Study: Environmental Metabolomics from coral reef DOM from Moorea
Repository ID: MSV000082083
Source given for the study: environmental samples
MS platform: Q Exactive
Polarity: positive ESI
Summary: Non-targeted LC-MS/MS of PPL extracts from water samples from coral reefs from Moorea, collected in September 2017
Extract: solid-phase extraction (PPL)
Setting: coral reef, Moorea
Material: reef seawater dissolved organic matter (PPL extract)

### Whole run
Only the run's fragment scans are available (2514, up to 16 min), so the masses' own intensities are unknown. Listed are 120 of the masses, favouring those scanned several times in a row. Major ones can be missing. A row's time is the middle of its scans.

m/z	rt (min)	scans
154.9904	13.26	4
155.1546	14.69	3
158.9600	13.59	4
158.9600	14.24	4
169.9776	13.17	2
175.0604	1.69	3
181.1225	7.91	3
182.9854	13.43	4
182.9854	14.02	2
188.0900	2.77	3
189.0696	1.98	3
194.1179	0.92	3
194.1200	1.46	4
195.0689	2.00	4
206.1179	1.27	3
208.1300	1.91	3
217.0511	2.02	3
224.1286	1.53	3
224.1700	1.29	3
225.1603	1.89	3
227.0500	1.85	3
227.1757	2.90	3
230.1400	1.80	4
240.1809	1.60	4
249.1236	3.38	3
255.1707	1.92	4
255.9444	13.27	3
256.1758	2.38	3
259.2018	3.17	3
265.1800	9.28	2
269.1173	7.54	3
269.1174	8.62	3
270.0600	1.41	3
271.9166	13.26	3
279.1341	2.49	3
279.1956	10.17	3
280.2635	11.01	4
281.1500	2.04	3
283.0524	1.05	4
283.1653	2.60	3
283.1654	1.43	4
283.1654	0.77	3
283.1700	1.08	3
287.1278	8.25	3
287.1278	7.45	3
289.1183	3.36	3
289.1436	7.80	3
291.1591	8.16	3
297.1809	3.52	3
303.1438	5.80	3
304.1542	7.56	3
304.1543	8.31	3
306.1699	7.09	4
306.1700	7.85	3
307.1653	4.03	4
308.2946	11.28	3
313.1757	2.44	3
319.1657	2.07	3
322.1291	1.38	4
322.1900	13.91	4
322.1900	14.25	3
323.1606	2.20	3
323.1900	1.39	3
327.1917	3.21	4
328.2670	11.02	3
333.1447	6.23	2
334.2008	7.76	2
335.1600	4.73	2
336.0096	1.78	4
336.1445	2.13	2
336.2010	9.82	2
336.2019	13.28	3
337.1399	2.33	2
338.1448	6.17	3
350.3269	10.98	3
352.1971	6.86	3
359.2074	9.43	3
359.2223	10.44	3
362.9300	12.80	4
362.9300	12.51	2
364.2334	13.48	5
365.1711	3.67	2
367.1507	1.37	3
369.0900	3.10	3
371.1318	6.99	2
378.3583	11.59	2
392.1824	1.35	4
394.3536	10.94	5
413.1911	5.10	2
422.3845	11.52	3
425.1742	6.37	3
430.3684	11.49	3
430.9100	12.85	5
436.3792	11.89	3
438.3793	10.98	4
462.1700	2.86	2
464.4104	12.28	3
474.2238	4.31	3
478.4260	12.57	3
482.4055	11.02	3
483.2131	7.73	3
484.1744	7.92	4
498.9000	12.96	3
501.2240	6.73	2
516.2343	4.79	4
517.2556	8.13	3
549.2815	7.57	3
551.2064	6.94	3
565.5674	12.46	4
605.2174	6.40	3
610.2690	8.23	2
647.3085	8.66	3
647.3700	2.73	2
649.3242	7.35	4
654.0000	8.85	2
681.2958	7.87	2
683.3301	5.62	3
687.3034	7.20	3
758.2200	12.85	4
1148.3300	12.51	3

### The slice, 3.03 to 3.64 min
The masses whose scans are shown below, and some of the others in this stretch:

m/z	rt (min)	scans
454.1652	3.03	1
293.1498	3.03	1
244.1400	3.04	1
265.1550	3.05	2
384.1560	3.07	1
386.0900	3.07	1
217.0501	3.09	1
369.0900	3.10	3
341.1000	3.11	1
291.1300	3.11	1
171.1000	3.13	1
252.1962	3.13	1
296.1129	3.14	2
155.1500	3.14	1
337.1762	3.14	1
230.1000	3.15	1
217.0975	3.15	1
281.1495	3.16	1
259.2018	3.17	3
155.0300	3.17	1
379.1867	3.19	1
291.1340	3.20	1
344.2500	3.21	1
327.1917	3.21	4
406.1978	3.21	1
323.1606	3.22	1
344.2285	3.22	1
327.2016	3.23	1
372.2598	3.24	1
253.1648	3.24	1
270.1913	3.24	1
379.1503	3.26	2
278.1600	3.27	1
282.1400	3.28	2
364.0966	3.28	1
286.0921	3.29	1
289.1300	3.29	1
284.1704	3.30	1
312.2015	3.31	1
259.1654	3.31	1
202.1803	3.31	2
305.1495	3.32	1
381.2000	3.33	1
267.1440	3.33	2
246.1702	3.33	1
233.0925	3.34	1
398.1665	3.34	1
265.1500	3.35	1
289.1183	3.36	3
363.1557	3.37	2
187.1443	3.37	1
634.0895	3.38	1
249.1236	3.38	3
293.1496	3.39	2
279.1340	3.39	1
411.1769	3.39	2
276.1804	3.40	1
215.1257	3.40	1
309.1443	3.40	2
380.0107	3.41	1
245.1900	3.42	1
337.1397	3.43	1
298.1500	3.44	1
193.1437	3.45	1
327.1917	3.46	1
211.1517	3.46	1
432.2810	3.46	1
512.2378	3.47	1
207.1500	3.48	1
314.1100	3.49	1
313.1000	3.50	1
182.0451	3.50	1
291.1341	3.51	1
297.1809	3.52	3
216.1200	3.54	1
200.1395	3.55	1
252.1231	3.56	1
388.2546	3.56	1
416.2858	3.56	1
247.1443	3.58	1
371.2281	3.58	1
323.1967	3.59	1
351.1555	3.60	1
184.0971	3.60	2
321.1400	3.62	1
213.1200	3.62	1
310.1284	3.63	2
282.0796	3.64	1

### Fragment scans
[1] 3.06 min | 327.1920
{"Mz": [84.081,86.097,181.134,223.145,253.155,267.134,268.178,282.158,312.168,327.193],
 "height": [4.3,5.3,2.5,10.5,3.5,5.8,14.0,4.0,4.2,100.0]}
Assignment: Ion formula probably C16H27N2O5+.
Peak assignments: 327.193 = C16H27N2O5+ precursor | 312.168 = C15H24N2O5+• | 282.158 = C14H22N2O4+• | 268.178 = C14H24N2O3+• | 267.134 = C13H19N2O4+ | 253.155 = C13H21N2O3+ | 223.145 = C12H19N2O2+ | 181.134 = C10H17N2O+ | 86.097 = C5H12N+ | 84.081 = C5H10N+

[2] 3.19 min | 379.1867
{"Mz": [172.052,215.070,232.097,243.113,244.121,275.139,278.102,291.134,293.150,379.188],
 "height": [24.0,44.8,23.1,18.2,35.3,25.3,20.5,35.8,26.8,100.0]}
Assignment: Likely calcium adduct ion: CaC13H31N4O6+.

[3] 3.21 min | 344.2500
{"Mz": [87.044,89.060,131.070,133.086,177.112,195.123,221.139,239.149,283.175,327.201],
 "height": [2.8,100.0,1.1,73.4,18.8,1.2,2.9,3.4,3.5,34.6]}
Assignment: Small ions: 133.086 C6H13O3+, 89.060 C4H9O2+. Often a marker: 133.086 (polyethylene glycol unit), 89.060 (polyethylene glycol unit); isomers are possible.

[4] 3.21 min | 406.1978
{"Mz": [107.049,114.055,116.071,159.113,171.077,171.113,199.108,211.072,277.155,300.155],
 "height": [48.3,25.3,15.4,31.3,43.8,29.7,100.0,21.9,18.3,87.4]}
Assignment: Ranked ion formulas (unconfirmed): C20H28N3O6+, score 0.68. If right, neutral C20H27N3O6, [M+H]+. Assuming C20H28N3O6+: peaks explained: 300.155 C13H22N3O5+, 277.155 C15H21N2O3+, 211.072 C9H11N2O4+, 199.108 C9H15N2O3+, 171.113 C8H15N2O2+, 171.077 C7H11N2O3+, 159.113 C7H15N2O2+, 116.071 C5H10NO2+, 114.055 C5H8NO2+, 107.049 C7H7O+. Mass differences fit C5H7NO3 to 277.155.

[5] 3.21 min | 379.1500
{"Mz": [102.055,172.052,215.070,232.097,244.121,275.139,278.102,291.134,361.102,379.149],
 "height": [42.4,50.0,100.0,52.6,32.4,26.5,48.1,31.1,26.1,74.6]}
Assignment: Ion C18H23N2O7+, likely [M+H]+ of C18H22N2O7; structure open. Likely class: Carboxylic acids and derivatives.
Peak assignments: 379.149 = C18H23N2O7+ precursor | 291.134 = C15H19N2O4+ | 278.102 = C14H16NO5+ | 275.139 = C15H19N2O3+ | 244.121 = C14H16N2O2+• | 232.097 = C13H14NO3+ | 215.070 = C13H11O3+ | 172.052 = C11H8O2+• | 102.055 = C4H8NO2+

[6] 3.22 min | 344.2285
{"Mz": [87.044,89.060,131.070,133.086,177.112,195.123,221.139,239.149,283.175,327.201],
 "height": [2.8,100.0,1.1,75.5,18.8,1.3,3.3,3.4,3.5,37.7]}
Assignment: C14H30O8, seen as [M+NH4]+; assigned to heptaethylene glycol, OCCOCCOCCOCCOCCOCCOCCO. Likely class: Organooxygen compounds.
Ranked candidates for C14H30O8 [M+NH4]+: heptaethylene glycol, OCCOCCOCCOCCOCCOCCOCCO (0.96) | other (0.04)
Peak assignments: 327.201 = C14H31O8+ | 177.112 = C8H17O4+ | 133.086 = C6H13O3+ | 89.060 = C4H9O2+

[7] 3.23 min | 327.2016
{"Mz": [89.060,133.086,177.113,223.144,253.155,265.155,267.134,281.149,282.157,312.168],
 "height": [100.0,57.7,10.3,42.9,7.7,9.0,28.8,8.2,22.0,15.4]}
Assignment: Comes out with scan 6, and together they fit one molecule, C14H30O8, as [M+NH4]+ there and [M+H]+ here. Without that clue: Small ions: 133.086 C6H13O3+, 89.060 C4H9O2+. Often a marker: 133.086 (polyethylene glycol unit), 89.060 (polyethylene glycol unit); isomers are possible.

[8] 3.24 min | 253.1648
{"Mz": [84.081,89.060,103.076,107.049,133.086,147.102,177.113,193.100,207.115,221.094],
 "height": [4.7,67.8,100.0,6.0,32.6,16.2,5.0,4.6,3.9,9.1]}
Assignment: [M+H]+ of C11H24O6; a weak lead is 2,5,8,11,14-Pentaoxahexadecan-16-ol, COCCOCCOCCOCCOCCO or something close to it. Likely class: Organooxygen compounds.
Ranked candidates for C11H24O6 [M+H]+: 2,5,8,11,14-Pentaoxahexadecan-16-ol, COCCOCCOCCOCCOCCO (0.21) | other (0.79)
Peak assignments: 177.113 = C8H17O4+ | 147.102 = C7H15O3+ | 133.086 = C6H13O3+ | 107.049 = C7H7O+ | 103.076 = C5H11O2+ | 89.060 = C4H9O2+

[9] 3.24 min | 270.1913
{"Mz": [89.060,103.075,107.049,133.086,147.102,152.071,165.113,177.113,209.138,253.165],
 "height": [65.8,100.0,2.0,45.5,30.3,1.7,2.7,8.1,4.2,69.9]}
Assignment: Comes out with scan 8, and the two masses fit one molecule, C11H24O6, as [M+H]+ there and [M+NH4]+ here. C11H24O6, seen as [M+NH4]+; assigned to 2,5,8,11,14-Pentaoxahexadecan-16-ol, COCCOCCOCCOCCOCCO.
Ranked candidates for C11H24O6 [M+NH4]+: 2,5,8,11,14-Pentaoxahexadecan-16-ol, COCCOCCOCCOCCOCCO (0.95) | other (0.05)
Peak assignments: 253.165 = C11H25O6+ | 209.138 = C9H21O5+ | 177.113 = C8H17O4+ | 147.102 = C7H15O3+ | 133.086 = C6H13O3+ | 103.075 = C5H11O2+ | 89.060 = C4H9O2+

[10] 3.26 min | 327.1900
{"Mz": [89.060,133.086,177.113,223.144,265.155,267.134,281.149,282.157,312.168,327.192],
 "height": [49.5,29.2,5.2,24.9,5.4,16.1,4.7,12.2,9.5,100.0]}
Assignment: Small ions: 133.086 C6H13O3+, 89.060 C4H9O2+. Often a marker: 133.086 (polyethylene glycol unit), 89.060 (polyethylene glycol unit); isomers are possible.

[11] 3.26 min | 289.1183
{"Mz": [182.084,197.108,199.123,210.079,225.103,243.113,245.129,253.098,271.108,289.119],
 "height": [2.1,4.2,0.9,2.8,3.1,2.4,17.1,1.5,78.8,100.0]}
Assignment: Ion C15H17N2O4+, likely [M+H]+ of C15H16N2O4; structure open.
Peak assignments: 289.119 = C15H17N2O4+ precursor | 271.108 = C15H15N2O3+ | 245.129 = C14H17N2O2+ | 197.108 = C13H13N2+

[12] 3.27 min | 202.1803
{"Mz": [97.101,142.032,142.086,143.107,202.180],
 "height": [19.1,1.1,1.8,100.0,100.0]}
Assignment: Composition C11H24NO2+; not identified further.
Peak assignments: 202.180 = C11H24NO2+ precursor | 143.107 = C8H15O2+ | 97.101 = C7H13+

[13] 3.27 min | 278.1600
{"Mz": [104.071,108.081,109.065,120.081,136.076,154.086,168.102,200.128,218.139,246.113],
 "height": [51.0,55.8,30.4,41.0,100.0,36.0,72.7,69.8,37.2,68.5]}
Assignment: Ion C12H24NO6+, likely [M+H]+ of C12H23NO6; structure open. This scan alone may not settle the call.
Peak assignments: 218.139 = C10H20NO4+ | 200.128 = C10H18NO3+ | 168.102 = C9H14NO2+ | 136.076 = C8H10NO+ | 120.081 = C8H10N+ | 109.065 = C7H9O+ | 108.081 = C7H10N+ | 104.071 = C4H10NO2+

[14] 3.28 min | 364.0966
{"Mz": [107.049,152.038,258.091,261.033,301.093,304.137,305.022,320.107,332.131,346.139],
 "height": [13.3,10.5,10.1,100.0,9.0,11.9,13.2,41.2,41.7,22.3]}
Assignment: Ion formula probably C16H18N3O5S+.
Peak assignments: 320.107 = C15H18N3O3S+ | 261.033 = C12H9N2O3S+ | 152.038 = C4H10NO3S+ | 107.049 = C7H7O+

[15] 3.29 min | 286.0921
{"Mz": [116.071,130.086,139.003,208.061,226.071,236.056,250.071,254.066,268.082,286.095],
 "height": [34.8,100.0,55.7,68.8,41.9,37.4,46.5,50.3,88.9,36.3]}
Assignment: Ion C12H16NO7+, likely [M+H]+ of C12H15NO7; structure open. Likely class: Carboxylic acids and derivatives.
Peak assignments: 286.095 = C12H16NO7+ precursor | 268.082 = C12H14NO6+ | 254.066 = C11H12NO6+ | 250.071 = C12H12NO5+ | 236.056 = C11H10NO5+ | 226.071 = C10H12NO5+ | 208.061 = C10H10NO4+ | 130.086 = C6H12NO2+ | 116.071 = C5H10NO2+

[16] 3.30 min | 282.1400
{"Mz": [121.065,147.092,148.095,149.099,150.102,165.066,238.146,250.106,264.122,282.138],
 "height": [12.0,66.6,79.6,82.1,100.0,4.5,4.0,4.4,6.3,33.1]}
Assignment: Small ions: 147.092 C9H11N2+.

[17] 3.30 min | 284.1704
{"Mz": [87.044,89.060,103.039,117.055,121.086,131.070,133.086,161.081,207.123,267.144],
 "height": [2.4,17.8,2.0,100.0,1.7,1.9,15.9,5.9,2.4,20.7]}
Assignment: [M+NH4]+ of C11H22O7; best candidate, uncertain: COC(=O)COCCOCCOCCOCCO. Likely class: Carboxylic acids and derivatives.
Ranked candidates for C11H22O7 [M+NH4]+: COC(=O)COCCOCCOCCOCCO (0.69) | other (0.31)
Peak assignments: 267.144 = C11H23O7+ | 133.086 = C6H13O3+ | 117.055 = C5H9O3+ | 89.060 = C4H9O2+

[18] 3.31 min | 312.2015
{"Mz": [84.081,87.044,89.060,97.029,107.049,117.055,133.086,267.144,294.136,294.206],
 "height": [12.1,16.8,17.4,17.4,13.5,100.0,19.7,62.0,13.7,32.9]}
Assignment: Ion C13H30NO7+, likely [M+NH4]+ of C13H26O7; structure open.
Peak assignments: 267.144 = C11H23O7+ | 133.086 = C6H13O3+ | 117.055 = C5H9O3+ | 107.049 = C7H7O+ | 97.029 = C5H5O2+ | 89.060 = C4H9O2+ | 87.044 = C4H7O2+

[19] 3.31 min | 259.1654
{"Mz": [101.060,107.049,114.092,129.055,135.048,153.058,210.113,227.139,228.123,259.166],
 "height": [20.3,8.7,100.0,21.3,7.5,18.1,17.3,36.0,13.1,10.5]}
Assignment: Ion C12H23N2O4+, likely [M+H]+ of C12H22N2O4; structure open. Likely class: Fatty Acyls.
Peak assignments: 259.166 = C12H23N2O4+ precursor | 228.123 = C11H18NO4+ | 227.139 = C11H19N2O3+ | 210.113 = C11H16NO3+ | 129.055 = C6H9O3+ | 114.092 = C6H12NO+ | 107.049 = C7H7O+ | 101.060 = C5H9O2+

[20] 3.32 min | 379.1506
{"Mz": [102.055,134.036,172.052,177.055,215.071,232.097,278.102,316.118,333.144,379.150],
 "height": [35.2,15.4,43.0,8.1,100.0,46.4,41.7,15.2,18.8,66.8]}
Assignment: Composition C18H23N2O7+; not identified further. Likely class: Carboxylic acids and derivatives.
Peak assignments: 379.150 = C18H23N2O7+ precursor | 333.144 = C17H21N2O5+ | 316.118 = C17H18NO5+ | 278.102 = C14H16NO5+ | 232.097 = C13H14NO3+ | 215.071 = C13H11O3+ | 177.055 = C10H9O3+ | 172.052 = C11H8O2+• | 134.036 = C8H6O2+• | 102.055 = C4H8NO2+

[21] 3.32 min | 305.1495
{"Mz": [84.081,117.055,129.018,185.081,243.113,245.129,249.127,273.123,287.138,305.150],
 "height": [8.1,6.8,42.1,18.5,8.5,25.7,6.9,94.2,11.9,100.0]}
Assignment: Ion formula probably C16H21N2O4+. This scan alone may not settle the call.
Ranked candidates for C16H20N2O4 [M+H]+: Tomaymycin, CC=C1CC2C(OC)Nc3cc(O)c(OC)cc3C(=O)N2C1 (0.15) | other (0.85)
Peak assignments: 305.150 = C16H21N2O4+ precursor | 287.138 = C16H19N2O3+ | 273.123 = C15H17N2O3+ | 245.129 = C14H17N2O2+ | 243.113 = C14H15N2O2+ | 185.081 = C9H13O4+ | 129.018 = C5H5O4+ | 117.055 = C5H9O3+ | 84.081 = C5H10N+

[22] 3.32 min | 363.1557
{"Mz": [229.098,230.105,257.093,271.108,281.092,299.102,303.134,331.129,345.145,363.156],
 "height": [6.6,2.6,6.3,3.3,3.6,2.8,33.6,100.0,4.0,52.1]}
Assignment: Ion C18H23N2O6+, likely [M+H]+ of C18H22N2O6; structure open.
Peak assignments: 363.156 = C18H23N2O6+ precursor | 345.145 = C18H21N2O5+ | 331.129 = C17H19N2O5+ | 303.134 = C16H19N2O4+ | 257.093 = C14H13N2O3+ | 229.098 = C13H13N2O2+

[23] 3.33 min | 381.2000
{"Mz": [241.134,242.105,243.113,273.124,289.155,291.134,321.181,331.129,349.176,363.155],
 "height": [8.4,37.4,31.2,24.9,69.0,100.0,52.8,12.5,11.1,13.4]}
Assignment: Not annotated.

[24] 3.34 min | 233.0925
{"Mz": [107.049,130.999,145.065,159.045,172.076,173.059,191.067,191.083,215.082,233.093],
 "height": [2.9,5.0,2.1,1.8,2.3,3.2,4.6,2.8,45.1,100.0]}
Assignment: Ion C12H13N2O3+, likely [M+H]+ of C12H12N2O3; structure open. This scan alone may not settle the call.
Peak assignments: 233.093 = C12H13N2O3+ precursor | 215.082 = C12H11N2O2+ | 173.059 = C11H9O2+ | 172.076 = C11H10NO+ | 145.065 = C10H9O+ | 107.049 = C7H7O+

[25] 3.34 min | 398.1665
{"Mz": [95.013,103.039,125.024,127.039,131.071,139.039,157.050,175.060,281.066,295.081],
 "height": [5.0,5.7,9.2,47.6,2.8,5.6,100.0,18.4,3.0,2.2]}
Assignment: Small ions: 157.050 C7H9O4+, 139.039 C7H7O3+, 127.039 C6H7O3+, 125.024 C6H5O3+, 103.039 C4H7O3+.

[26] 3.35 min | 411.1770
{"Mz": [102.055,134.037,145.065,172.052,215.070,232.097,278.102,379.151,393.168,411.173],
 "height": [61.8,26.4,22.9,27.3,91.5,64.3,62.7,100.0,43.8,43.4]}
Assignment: Best formula C19H26N2O8 as [M+H]+; not identified further.
Peak assignments: 411.173 = C19H27N2O8+ precursor | 379.151 = C18H23N2O7+ | 278.102 = C14H16NO5+ | 232.097 = C13H14NO3+ | 215.070 = C13H11O3+ | 172.052 = C11H8O2+• | 145.065 = C10H9O+ | 134.037 = C8H6O2+• | 102.055 = C4H8NO2+

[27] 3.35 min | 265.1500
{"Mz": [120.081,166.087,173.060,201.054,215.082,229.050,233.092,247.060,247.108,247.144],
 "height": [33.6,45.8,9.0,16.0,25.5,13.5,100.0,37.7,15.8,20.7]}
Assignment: Small ions: 120.081 C8H10N+. Often a marker: 120.081 (phenylalanine immonium); isomers are possible.

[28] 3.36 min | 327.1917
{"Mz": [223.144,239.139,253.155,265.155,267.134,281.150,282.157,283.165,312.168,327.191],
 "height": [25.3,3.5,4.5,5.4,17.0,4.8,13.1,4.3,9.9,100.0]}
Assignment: Ion formula probably C16H27N2O5+.
Peak assignments: 327.191 = C16H27N2O5+ precursor | 312.168 = C15H24N2O5+• | 283.165 = C14H23N2O4+ | 282.157 = C14H22N2O4+• | 281.150 = C14H21N2O4+ | 267.134 = C13H19N2O4+ | 265.155 = C14H21N2O3+ | 253.155 = C13H21N2O3+ | 239.139 = C12H19N2O3+ | 223.144 = C12H19N2O2+

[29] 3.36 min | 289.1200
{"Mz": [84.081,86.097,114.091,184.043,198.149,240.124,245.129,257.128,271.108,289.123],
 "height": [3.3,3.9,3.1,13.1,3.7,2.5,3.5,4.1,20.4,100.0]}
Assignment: Mass differences fit CO2 to 245.129. Small ions: 114.091 C6H12NO+, 86.097 C5H12N+, 84.081 C5H10N+. Often a marker: 86.097 (leucine or isoleucine immonium), 84.081 (lysine or pipecolate immonium); isomers are possible.

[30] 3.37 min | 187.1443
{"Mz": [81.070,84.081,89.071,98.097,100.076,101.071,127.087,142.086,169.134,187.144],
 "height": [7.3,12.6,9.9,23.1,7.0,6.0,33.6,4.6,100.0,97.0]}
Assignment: Composition C9H19N2O2+; not identified further.
Peak assignments: 187.144 = C9H19N2O2+ precursor | 169.134 = C9H17N2O+ | 142.086 = C7H12NO2+ | 127.087 = C6H11N2O+ | 101.071 = C4H9N2O+ | 100.076 = C5H10NO+ | 98.097 = C6H12N+ | 89.071 = C3H9N2O+ | 84.081 = C5H10N+ | 81.070 = C6H9+

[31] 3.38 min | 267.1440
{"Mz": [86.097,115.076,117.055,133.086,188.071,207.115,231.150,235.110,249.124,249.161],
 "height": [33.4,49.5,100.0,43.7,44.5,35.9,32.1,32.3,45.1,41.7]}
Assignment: Appears at about the same time as scan 17, and the two masses fit one molecule, C11H22O7, as [M+NH4]+ there and [M+H]+ here. Without that clue: Small ions: 133.086 C6H13O3+, 117.055 C5H9O3+, 115.076 C6H11O2+, 86.097 C5H12N+. Often a marker: 133.086 (polyethylene glycol unit), 86.097 (leucine or isoleucine immonium); isomers are possible.

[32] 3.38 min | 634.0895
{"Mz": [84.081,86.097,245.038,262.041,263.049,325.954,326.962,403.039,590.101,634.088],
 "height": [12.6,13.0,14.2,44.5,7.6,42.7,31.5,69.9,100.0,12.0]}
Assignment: Mass differences fit CO2 to 590.101. Small ions: 86.097 C5H12N+, 84.081 C5H10N+.

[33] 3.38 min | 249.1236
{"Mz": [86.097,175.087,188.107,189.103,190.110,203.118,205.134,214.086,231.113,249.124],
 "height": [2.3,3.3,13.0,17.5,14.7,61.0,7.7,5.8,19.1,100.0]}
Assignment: Composition C13H17N2O3+; not identified further.
Peak assignments: 249.124 = C13H17N2O3+ precursor | 231.113 = C13H15N2O2+ | 214.086 = C13H12NO2+ | 205.134 = C12H17N2O+ | 203.118 = C12H15N2O+ | 190.110 = C11H14N2O+• | 189.103 = C11H13N2O+ | 188.107 = C12H14NO+ | 175.087 = C10H11N2O+

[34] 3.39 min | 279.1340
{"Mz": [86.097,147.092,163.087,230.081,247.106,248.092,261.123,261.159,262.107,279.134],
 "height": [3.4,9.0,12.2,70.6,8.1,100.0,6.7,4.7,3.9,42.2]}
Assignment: Composition C14H19N2O4+; not identified further.
Peak assignments: 279.134 = C14H19N2O4+ precursor | 261.123 = C14H17N2O3+ | 248.092 = C13H14NO4+ | 230.081 = C13H12NO3+ | 163.087 = C9H11N2O+ | 147.092 = C9H11N2+

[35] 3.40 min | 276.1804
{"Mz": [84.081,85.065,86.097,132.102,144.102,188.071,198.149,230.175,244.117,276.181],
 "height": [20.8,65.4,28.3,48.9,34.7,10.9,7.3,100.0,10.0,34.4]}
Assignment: Composition C13H26NO5+; not identified further.
Peak assignments: 276.181 = C13H26NO5+ precursor | 230.175 = C12H24NO3+ | 198.149 = C11H20NO2+ | 144.102 = C7H14NO2+ | 132.102 = C6H14NO2+ | 86.097 = C5H12N+ | 85.065 = C5H9O+ | 84.081 = C5H10N+

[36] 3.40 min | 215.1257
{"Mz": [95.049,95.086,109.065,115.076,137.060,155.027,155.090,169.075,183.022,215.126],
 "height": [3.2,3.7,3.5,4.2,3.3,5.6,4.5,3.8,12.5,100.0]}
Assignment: Unassigned.

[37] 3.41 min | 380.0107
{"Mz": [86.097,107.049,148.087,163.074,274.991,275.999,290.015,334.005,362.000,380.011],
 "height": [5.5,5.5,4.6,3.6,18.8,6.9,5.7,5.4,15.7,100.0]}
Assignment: Ranked ion formulas (unconfirmed): C15H11ClN3O5S+, score 0.26. Mass differences fit H2O to 362.000, CH2O2 to 334.005. Small ions: 148.087 C8H10N3+, 107.049 C7H7O+, 86.097 C5H12N+. Often a marker: 86.097 (leucine or isoleucine immonium); isomers are possible.

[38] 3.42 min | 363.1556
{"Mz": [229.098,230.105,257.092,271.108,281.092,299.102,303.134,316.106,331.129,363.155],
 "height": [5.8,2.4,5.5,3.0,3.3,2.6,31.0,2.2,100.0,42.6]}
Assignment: Ion C18H23N2O6+, likely [M+H]+ of C18H22N2O6; structure open.
Peak assignments: 363.155 = C18H23N2O6+ precursor | 331.129 = C17H19N2O5+ | 303.134 = C16H19N2O4+ | 257.092 = C14H13N2O3+ | 229.098 = C13H13N2O2+

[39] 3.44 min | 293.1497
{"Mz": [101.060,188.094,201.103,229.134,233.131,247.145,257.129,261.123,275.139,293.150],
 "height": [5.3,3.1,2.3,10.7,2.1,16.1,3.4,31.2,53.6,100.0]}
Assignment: Composition C15H21N2O4+; not identified further.
Peak assignments: 293.150 = C15H21N2O4+ precursor | 275.139 = C15H19N2O3+ | 261.123 = C14H17N2O3+ | 257.129 = C15H17N2O2+ | 247.145 = C14H19N2O2+ | 229.134 = C14H17N2O+ | 201.103 = C12H13N2O+ | 101.060 = C5H9O2+

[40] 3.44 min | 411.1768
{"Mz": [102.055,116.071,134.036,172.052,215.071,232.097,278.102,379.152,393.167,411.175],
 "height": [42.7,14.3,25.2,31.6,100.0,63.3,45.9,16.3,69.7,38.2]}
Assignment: Formula C19H26N2O8 ([M+H]+), rings plus double bonds: 8. No structure assigned.
Peak assignments: 411.175 = C19H27N2O8+ precursor | 393.167 = C19H25N2O7+ | 278.102 = C14H16NO5+ | 232.097 = C13H14NO3+ | 215.071 = C13H11O3+ | 172.052 = C11H8O2+• | 134.036 = C8H6O2+• | 116.071 = C5H10NO2+ | 102.055 = C4H8NO2+

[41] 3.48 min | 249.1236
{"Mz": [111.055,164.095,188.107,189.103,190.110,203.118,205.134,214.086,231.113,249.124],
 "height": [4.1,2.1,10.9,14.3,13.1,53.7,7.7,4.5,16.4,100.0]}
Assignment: Composition C13H17N2O3+; not identified further.
Peak assignments: 249.124 = C13H17N2O3+ precursor | 231.113 = C13H15N2O2+ | 214.086 = C13H12NO2+ | 205.134 = C12H17N2O+ | 203.118 = C12H15N2O+ | 190.110 = C11H14N2O+• | 189.103 = C11H13N2O+ | 188.107 = C12H14NO+ | 111.055 = C5H7N2O+

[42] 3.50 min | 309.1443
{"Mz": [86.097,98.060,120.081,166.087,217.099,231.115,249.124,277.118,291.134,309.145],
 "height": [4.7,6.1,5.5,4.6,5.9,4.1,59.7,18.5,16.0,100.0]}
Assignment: Composition C15H21N2O5+; not identified further.
Peak assignments: 309.145 = C15H21N2O5+ precursor | 291.134 = C15H19N2O4+ | 277.118 = C14H17N2O4+ | 249.124 = C13H17N2O3+ | 166.087 = C9H12NO2+ | 120.081 = C8H10N+ | 98.060 = C5H8NO+ | 86.097 = C5H12N+

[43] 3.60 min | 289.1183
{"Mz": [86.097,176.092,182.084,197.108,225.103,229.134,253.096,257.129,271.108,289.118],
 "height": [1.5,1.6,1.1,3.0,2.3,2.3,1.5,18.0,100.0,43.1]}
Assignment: Composition C15H17N2O4+; not identified further.
Peak assignments: 289.118 = C15H17N2O4+ precursor | 271.108 = C15H15N2O3+

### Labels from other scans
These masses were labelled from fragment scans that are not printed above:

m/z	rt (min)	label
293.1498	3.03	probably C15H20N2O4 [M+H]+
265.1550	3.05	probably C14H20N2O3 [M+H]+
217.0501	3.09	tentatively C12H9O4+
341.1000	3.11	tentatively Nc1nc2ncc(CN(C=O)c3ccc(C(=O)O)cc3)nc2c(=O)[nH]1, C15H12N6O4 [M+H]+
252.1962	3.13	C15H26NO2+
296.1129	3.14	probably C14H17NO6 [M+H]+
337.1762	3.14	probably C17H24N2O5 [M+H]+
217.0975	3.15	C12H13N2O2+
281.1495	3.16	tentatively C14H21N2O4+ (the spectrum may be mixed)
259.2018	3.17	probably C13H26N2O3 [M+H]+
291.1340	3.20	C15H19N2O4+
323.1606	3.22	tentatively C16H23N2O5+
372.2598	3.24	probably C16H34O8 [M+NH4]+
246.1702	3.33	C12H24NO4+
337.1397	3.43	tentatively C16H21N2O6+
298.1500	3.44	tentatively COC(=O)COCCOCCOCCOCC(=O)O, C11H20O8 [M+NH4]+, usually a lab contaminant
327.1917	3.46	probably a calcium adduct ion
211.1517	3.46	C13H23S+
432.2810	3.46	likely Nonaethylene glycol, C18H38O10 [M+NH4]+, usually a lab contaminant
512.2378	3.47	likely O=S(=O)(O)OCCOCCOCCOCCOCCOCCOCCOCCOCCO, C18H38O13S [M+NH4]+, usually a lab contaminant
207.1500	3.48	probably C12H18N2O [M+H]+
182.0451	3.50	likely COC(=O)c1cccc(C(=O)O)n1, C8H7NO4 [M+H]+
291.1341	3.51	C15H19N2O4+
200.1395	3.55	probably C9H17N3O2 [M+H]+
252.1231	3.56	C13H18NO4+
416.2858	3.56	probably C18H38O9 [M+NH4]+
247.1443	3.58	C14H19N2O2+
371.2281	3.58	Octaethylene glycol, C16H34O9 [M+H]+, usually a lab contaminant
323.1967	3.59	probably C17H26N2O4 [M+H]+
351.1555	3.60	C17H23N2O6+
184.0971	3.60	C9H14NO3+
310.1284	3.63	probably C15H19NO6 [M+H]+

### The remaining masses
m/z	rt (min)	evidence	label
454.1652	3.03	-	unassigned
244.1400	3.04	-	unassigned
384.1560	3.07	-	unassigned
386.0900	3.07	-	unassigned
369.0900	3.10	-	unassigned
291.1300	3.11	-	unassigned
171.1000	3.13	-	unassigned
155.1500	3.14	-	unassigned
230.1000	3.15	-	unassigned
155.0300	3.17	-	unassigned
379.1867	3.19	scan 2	probably a calcium adduct ion
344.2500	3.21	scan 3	unassigned
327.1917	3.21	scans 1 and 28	tentatively C16H27N2O5+
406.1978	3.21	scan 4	unassigned
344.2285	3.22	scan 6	heptaethylene glycol, C14H30O8 [M+NH4]+, usually a lab contaminant
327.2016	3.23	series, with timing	probably [M+H]+ of the molecule that gives 344.2285 (heptaethylene glycol), usually a lab contaminant
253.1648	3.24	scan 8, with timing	probably [M+H]+ of the molecule that gives 270.1913 (2,5,8,11,14-Pentaoxahexadecan-16-ol), usually a lab contaminant
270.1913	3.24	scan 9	2,5,8,11,14-Pentaoxahexadecan-16-ol, C11H24O6 [M+NH4]+, usually a lab contaminant
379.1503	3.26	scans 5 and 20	probably C18H22N2O7 [M+H]+
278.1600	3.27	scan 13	probably C12H23NO6 [M+H]+
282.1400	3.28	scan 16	unassigned
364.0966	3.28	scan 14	tentatively C16H18N3O5S+
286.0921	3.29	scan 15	probably C12H15NO7 [M+H]+
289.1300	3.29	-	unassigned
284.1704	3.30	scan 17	tentatively COC(=O)COCCOCCOCCOCCO, C11H22O7 [M+NH4]+, usually a lab contaminant
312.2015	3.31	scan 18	probably C13H26O7 [M+NH4]+
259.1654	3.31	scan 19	probably C12H22N2O4 [M+H]+
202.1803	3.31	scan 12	C11H24NO2+
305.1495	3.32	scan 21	tentatively C16H21N2O4+
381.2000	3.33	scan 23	unassigned
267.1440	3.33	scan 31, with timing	probably [M+H]+ of the molecule that gives 284.1704 (tentatively COC(=O)COCCOCCOCCOCCO), usually a lab contaminant
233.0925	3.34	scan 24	probably C12H12N2O3 [M+H]+
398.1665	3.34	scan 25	unassigned
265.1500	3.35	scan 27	unassigned
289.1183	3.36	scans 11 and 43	probably C15H16N2O4 [M+H]+
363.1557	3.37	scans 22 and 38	probably C18H22N2O6 [M+H]+
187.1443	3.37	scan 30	C9H19N2O2+
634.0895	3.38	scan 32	unassigned
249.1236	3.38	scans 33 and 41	C13H17N2O3+
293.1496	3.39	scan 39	C15H21N2O4+
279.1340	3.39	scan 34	C14H19N2O4+
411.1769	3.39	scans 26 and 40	probably C19H26N2O8 [M+H]+
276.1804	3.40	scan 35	C13H26NO5+
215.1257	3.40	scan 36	unassigned
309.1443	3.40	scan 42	C15H21N2O5+
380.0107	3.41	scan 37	unassigned
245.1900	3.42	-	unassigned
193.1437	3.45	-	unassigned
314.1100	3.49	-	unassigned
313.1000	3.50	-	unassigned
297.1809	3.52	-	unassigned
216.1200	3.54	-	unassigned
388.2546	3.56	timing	probably [M+NH4]+ of the molecule that gives 371.2281 (Octaethylene glycol), usually a lab contaminant
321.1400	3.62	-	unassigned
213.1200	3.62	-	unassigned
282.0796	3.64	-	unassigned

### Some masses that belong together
- At 3.22 min, 2 masses probably come from one molecule, heptaethylene glycol (C14H30O8), usually a lab contaminant: 344.2285 [M+NH4]+ and 327.2016 [M+H]+.
- At 3.24 min, 2 masses probably come from one molecule, 2,5,8,11,14-Pentaoxahexadecan-16-ol (C11H24O6), usually a lab contaminant: 270.1913 [M+NH4]+ and 253.1648 [M+H]+.
- At 3.30 min, 2 masses probably come from one molecule, tentatively COC(=O)COCCOCCOCCOCCO (C11H22O7), usually a lab contaminant: 284.1704 [M+NH4]+ and 267.1440 [M+H]+.
- At 3.58 min, 2 masses probably come from one molecule, Octaethylene glycol (C16H34O9), usually a lab contaminant: 371.2281 [M+H]+ and 388.2546 [M+NH4]+.